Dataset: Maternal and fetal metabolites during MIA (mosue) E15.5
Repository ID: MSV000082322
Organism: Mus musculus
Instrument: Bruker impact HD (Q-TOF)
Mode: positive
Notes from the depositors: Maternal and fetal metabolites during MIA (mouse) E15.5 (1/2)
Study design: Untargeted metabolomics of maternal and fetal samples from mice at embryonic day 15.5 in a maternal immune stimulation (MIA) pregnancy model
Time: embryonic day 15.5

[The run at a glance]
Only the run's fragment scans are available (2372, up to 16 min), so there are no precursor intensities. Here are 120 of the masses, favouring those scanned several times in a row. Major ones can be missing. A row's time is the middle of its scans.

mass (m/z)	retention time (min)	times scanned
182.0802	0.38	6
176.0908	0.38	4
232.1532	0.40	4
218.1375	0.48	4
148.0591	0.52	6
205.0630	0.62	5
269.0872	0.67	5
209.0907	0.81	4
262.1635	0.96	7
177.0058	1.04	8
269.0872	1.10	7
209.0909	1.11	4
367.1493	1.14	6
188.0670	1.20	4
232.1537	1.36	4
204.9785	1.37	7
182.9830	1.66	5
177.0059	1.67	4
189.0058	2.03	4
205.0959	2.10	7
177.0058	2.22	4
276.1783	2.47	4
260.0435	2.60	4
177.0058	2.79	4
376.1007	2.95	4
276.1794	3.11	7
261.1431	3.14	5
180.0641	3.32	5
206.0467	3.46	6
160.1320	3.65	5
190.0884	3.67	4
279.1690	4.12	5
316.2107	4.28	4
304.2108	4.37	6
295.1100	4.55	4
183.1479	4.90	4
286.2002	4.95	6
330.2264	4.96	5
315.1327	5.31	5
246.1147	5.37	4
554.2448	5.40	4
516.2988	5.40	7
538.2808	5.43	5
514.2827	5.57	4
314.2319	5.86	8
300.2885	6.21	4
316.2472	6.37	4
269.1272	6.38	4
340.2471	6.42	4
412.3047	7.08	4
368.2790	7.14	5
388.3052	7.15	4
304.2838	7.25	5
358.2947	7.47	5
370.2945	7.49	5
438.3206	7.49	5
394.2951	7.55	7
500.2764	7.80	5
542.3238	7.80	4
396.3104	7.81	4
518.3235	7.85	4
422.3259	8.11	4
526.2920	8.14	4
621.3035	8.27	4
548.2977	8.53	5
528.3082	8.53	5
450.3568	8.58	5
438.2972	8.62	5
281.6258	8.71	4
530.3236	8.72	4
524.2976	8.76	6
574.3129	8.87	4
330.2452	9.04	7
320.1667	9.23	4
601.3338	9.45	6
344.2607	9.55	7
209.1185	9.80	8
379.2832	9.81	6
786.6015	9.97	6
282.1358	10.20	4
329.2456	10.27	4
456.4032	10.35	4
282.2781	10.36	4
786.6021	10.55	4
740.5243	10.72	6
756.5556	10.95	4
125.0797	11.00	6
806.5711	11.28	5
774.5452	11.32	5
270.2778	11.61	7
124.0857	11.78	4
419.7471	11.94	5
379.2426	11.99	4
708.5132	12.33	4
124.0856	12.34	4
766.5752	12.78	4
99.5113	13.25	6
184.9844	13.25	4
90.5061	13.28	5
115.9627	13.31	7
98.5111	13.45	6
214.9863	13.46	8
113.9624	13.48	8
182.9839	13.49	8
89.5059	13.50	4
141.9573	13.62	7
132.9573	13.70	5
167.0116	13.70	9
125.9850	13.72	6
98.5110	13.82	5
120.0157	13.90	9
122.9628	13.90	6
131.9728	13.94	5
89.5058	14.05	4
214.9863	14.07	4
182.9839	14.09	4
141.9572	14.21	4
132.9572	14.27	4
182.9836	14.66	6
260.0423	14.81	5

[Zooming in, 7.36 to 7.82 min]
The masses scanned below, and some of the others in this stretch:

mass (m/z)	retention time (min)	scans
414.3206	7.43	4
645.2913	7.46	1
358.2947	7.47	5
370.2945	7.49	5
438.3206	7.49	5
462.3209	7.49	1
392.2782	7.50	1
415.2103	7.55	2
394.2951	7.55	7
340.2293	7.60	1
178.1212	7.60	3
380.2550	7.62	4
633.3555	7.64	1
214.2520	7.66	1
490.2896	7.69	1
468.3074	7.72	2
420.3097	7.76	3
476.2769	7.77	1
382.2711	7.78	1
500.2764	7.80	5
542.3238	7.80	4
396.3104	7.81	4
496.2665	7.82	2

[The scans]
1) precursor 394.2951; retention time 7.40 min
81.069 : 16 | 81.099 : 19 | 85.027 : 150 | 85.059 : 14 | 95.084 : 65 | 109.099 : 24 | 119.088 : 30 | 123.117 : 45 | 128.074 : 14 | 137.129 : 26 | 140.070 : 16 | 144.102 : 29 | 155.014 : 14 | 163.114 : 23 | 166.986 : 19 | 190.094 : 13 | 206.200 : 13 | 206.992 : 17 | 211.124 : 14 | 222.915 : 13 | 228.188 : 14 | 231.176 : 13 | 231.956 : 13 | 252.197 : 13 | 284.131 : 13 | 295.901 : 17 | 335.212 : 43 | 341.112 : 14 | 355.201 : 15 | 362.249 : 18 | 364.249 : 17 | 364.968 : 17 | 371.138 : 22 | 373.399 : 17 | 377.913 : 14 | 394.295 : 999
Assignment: Best ion formula, uncertain: C23H40NO4+. Estimated probability 0.80.
Peak formulas, by exact mass: 394.295 C23H40NO4+ precursor | 144.102 C7H14NO2+ | 140.070 C7H10NO2+ | 123.117 C9H15+ | 109.099 C8H13+ | 95.084 C7H11+ | 85.027 C4H5O2+ | 81.069 C6H9+

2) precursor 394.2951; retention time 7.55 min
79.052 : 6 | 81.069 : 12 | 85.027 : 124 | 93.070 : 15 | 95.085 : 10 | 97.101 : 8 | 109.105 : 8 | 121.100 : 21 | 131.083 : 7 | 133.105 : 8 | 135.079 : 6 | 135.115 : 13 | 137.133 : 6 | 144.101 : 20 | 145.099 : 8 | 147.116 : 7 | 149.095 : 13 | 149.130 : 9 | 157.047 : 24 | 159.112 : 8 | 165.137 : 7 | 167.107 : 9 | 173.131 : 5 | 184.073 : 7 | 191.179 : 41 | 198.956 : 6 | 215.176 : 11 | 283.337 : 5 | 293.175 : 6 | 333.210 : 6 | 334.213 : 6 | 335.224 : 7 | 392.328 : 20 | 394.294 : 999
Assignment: Ion formula C23H40NO4+; adduct and structure open. Estimated probability 1.00. Class: Fatty Acyls.
Peak formulas, by exact mass: 394.294 C23H40NO4+ precursor | 215.176 C16H23+ loss of C7H17NO4 | 191.179 C14H23+ | 173.131 C13H17+ | 157.047 C7H9O4+ | 149.095 C10H13O+ | 147.116 C11H15+ | 145.099 C11H13+ | 144.101 C7H14NO2+ | 135.115 C10H15+ | 135.079 C9H11O+ | 121.100 C9H13+ | 97.101 C7H13+ | 95.085 C7H11+ | 93.070 C7H9+ | 85.027 C4H5O2+ | 81.069 C6H9+ | 79.052 C6H7+

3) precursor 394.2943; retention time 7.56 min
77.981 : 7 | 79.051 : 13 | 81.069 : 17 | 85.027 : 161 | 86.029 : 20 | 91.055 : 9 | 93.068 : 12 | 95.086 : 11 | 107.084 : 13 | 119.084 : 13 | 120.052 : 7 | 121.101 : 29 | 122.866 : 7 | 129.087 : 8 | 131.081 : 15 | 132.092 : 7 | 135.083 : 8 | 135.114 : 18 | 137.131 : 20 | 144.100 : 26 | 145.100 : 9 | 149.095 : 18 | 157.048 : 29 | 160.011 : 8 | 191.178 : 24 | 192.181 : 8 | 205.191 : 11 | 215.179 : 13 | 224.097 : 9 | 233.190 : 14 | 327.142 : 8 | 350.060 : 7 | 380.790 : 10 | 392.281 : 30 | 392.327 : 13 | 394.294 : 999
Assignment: Ion formula C23H40NO4+; adduct and structure open. Estimated probability 1.00. Class: Fatty Acyls.
Peak formulas, by exact mass: 394.294 C23H40NO4+ precursor | 233.190 C16H25O+ loss of C7H15NO3 | 215.179 C16H23+ loss of C7H17NO4 | 191.178 C14H23+ | 157.048 C7H9O4+ | 149.095 C10H13O+ | 145.100 C11H13+ | 144.100 C7H14NO2+ | 137.131 C10H17+ | 121.101 C9H13+ | 119.084 C9H11+ | 107.084 C8H11+ | 95.086 C7H11+ | 85.027 C4H5O2+ | 81.069 C6H9+

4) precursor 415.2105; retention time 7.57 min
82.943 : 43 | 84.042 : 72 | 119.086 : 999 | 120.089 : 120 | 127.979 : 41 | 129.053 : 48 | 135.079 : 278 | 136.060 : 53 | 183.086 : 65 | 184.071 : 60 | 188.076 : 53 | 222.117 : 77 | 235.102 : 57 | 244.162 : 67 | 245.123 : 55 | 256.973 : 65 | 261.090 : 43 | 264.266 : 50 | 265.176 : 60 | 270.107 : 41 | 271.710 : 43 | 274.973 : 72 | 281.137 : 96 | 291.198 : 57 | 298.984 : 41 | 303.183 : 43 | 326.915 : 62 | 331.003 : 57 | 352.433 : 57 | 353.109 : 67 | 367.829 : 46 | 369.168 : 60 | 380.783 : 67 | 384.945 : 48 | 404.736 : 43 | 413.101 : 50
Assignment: C24H31O6+; most likely C24H30O6 as [M+H]+. No structure assigned. Estimated probability 0.82.
Peak formulas, by exact mass: 369.168 C22H25O5+ loss of C2H6O | 281.137 C15H21O5+ loss of C9H10O | 265.176 C16H25O3+ loss of C8H6O3 | 183.086 C6H15O6+ | 135.079 C9H11O+ | 129.053 C6H9O3+ | 119.086 C9H11+

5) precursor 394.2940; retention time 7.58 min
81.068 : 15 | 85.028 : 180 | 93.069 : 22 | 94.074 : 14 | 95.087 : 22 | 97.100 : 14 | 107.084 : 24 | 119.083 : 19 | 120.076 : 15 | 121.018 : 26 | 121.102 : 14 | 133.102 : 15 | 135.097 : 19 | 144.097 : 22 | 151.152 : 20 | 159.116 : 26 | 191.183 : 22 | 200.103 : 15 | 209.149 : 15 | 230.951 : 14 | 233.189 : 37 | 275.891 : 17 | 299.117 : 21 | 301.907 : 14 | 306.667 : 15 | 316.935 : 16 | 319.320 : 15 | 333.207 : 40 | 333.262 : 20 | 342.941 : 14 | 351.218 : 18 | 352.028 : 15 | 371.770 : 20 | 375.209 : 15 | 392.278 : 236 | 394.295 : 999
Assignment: Best ion formula, uncertain: C23H40NO4+.

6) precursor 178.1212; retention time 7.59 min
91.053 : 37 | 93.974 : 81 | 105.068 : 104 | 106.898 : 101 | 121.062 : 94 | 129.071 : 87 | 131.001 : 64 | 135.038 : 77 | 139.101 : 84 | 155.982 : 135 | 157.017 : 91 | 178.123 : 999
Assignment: Best ion formula, uncertain: C11H16NO+.

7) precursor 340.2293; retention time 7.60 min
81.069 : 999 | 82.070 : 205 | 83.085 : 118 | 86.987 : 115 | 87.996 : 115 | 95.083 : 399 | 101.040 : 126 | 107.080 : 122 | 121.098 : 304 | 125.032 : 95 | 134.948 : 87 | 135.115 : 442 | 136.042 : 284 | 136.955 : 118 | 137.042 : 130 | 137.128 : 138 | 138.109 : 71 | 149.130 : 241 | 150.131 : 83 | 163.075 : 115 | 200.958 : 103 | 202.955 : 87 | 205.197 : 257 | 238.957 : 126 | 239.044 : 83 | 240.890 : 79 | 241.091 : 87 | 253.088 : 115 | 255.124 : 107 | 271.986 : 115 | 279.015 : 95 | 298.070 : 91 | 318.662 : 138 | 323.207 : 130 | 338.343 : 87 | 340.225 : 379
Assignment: C19H34NO2S+; most likely C19H33NO2S as [M+H]+. No structure assigned. Estimated probability 0.71.
Structure candidates for C19H33NO2S [M+H]+, most likely first: S-[(2E,6E)-farnesyl]-cysteine methyl ester, COC(=O)C(N)CSCC=C(C)CCC=C(C)CCC=C(C)C, p=0.21 | CC(C)=CCCC(C)=CCCC(C)=CCSCCC(N)C(=O)O, p=0.03 | something else, p=0.76
Peak formulas, by exact mass: 340.225 C19H34NO2S+ precursor | 163.075 C10H11O2+ | 149.130 C11H17+ loss of C8H17NO2S | 137.042 C8H9S+ | 136.042 C4H10NO2S+ | 135.115 C10H15+ | 101.040 C5H9S+ | 83.085 C6H11+ | 81.069 C6H9+

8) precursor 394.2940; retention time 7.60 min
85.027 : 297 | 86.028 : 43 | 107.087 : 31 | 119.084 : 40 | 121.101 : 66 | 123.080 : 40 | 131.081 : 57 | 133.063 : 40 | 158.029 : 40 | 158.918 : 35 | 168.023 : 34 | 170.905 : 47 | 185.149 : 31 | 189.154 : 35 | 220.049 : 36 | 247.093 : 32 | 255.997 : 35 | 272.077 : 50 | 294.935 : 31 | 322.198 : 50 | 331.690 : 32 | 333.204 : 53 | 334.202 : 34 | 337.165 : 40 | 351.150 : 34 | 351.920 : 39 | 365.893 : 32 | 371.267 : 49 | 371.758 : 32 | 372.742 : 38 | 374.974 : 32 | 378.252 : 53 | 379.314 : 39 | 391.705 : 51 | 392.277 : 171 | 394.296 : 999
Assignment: Best ion formula, uncertain: C23H40NO4+.

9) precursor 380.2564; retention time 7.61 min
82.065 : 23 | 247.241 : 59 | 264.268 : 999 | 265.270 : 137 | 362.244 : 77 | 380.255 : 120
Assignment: Ion formula C18H39NO5P+; adduct and structure open.

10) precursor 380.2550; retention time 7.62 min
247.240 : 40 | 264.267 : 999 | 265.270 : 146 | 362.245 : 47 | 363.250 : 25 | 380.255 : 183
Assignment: Ion formula C18H39NO5P+; adduct and structure open.

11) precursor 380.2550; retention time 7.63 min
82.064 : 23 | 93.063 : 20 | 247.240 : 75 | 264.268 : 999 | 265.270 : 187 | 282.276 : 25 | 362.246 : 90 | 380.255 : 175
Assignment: Ion formula C18H39NO5P+; adduct and structure open.

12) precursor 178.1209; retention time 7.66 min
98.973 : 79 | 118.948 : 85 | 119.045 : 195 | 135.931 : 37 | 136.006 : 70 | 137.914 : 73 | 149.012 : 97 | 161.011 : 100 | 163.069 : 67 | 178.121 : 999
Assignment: Ion formula C11H16NO+; adduct and structure open. This scan alone may not settle the call.

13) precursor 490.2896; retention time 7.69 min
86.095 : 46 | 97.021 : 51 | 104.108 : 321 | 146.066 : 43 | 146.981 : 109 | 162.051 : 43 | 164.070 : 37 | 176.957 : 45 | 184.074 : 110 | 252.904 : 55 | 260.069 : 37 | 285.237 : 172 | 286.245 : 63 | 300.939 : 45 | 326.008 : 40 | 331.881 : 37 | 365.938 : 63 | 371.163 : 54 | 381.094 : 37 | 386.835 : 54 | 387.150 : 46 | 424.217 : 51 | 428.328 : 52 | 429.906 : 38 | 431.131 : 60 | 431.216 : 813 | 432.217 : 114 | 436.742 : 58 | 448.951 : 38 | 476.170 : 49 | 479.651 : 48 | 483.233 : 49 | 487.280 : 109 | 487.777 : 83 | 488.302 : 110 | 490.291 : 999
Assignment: Tentatively the lipid LPC 14:0 (C22H46NO7P, [M+Na]+). Estimated probability 0.58.
Peak formulas, by exact mass: 490.291 C22H46NNaO7P+ precursor | 431.216 C19H37NaO7P+ loss of C3H9N | 164.070 C9H10NO2+ | 146.981 C2H5NaO4P+ | 86.095 C5H12N+

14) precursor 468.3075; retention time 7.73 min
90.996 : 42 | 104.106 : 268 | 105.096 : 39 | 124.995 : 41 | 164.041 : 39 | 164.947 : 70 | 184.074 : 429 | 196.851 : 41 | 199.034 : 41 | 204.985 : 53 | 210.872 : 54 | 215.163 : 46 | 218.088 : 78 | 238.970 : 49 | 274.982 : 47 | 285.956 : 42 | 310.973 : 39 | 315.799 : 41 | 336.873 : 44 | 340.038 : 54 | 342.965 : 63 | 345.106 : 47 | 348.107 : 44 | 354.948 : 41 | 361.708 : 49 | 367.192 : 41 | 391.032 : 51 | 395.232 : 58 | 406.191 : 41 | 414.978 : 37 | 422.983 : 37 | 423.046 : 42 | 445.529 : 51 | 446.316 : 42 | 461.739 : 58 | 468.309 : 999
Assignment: Elutes with scan 13, and the two masses fit one molecule, C22H46NO7P, as [M+Na]+ there and [M+H]+ here. The ion is then C22H47NO7P+.

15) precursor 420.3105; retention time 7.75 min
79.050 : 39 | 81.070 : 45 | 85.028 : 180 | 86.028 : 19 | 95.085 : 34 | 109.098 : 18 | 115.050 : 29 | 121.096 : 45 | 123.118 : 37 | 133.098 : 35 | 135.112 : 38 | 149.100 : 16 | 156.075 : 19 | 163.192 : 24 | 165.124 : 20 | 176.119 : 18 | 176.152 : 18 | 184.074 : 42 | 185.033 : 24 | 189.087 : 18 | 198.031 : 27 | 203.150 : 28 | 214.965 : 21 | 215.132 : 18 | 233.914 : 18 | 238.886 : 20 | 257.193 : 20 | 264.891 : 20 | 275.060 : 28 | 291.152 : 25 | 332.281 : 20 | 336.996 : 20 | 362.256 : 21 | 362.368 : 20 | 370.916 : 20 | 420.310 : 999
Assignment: Best ion formula, uncertain: C25H42NO4+.

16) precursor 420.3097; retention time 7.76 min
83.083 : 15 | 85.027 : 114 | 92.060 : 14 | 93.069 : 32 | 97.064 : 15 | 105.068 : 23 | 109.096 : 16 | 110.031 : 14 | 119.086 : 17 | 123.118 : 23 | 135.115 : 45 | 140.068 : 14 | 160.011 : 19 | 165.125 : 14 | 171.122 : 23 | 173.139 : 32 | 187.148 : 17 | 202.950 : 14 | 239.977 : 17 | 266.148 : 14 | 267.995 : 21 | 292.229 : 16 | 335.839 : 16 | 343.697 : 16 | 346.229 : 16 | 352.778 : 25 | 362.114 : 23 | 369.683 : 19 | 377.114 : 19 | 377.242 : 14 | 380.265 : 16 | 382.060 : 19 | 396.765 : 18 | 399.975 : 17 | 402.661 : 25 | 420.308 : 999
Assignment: Best ion formula, uncertain: C25H42NO4+.

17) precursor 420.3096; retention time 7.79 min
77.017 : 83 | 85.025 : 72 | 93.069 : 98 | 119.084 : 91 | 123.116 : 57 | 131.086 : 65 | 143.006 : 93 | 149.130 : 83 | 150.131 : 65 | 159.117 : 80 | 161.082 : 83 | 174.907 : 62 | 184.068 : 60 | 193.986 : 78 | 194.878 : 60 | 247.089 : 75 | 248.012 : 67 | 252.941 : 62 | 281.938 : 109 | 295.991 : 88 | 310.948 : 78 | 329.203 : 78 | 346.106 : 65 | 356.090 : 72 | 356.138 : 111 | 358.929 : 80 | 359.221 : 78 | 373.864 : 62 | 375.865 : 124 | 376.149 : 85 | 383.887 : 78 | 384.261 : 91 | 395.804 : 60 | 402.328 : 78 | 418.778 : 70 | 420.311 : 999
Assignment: Best ion formula, uncertain: C25H42NO4+. This scan alone may not settle the call.

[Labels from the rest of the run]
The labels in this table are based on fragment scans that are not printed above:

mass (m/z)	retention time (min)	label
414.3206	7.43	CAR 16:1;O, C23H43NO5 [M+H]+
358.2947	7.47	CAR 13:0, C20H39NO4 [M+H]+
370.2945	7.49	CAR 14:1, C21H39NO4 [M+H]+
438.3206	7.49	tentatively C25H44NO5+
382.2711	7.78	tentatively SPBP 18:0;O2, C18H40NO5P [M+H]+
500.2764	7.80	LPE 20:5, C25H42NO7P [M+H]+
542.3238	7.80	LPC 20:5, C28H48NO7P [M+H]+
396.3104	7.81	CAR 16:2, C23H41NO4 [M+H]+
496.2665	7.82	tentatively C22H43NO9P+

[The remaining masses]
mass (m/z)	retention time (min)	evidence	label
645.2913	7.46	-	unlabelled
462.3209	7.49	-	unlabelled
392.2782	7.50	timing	probably [M+Na]+ of the molecule that gives 370.2945 (CAR 14:1)
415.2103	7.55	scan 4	probably C24H30O6 [M+H]+
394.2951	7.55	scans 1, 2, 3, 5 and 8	tentatively C23H40NO4+
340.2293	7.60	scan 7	probably C19H33NO2S [M+H]+
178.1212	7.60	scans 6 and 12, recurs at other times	tentatively C11H16NO+ (perhaps background, or a peak's tail)
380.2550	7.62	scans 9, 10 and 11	probably C18H39NO5P+
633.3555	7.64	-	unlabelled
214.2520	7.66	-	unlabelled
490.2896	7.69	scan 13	tentatively LPC 14:0, C22H46NO7P [M+Na]+
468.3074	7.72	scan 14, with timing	probably [M+H]+ of the molecule that gives 490.2896 (tentatively LPC 14:0)
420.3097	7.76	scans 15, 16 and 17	tentatively C25H42NO4+
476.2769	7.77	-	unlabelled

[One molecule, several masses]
- At 7.49 min, 2 masses probably come from one molecule, CAR 14:1 (C21H39NO4): 370.2945 [M+H]+ and 392.2782 [M+Na]+.
- At 7.69 min, 2 masses probably come from one molecule, tentatively LPC 14:0 (C22H46NO7P): 490.2896 [M+Na]+ and 468.3074 [M+H]+.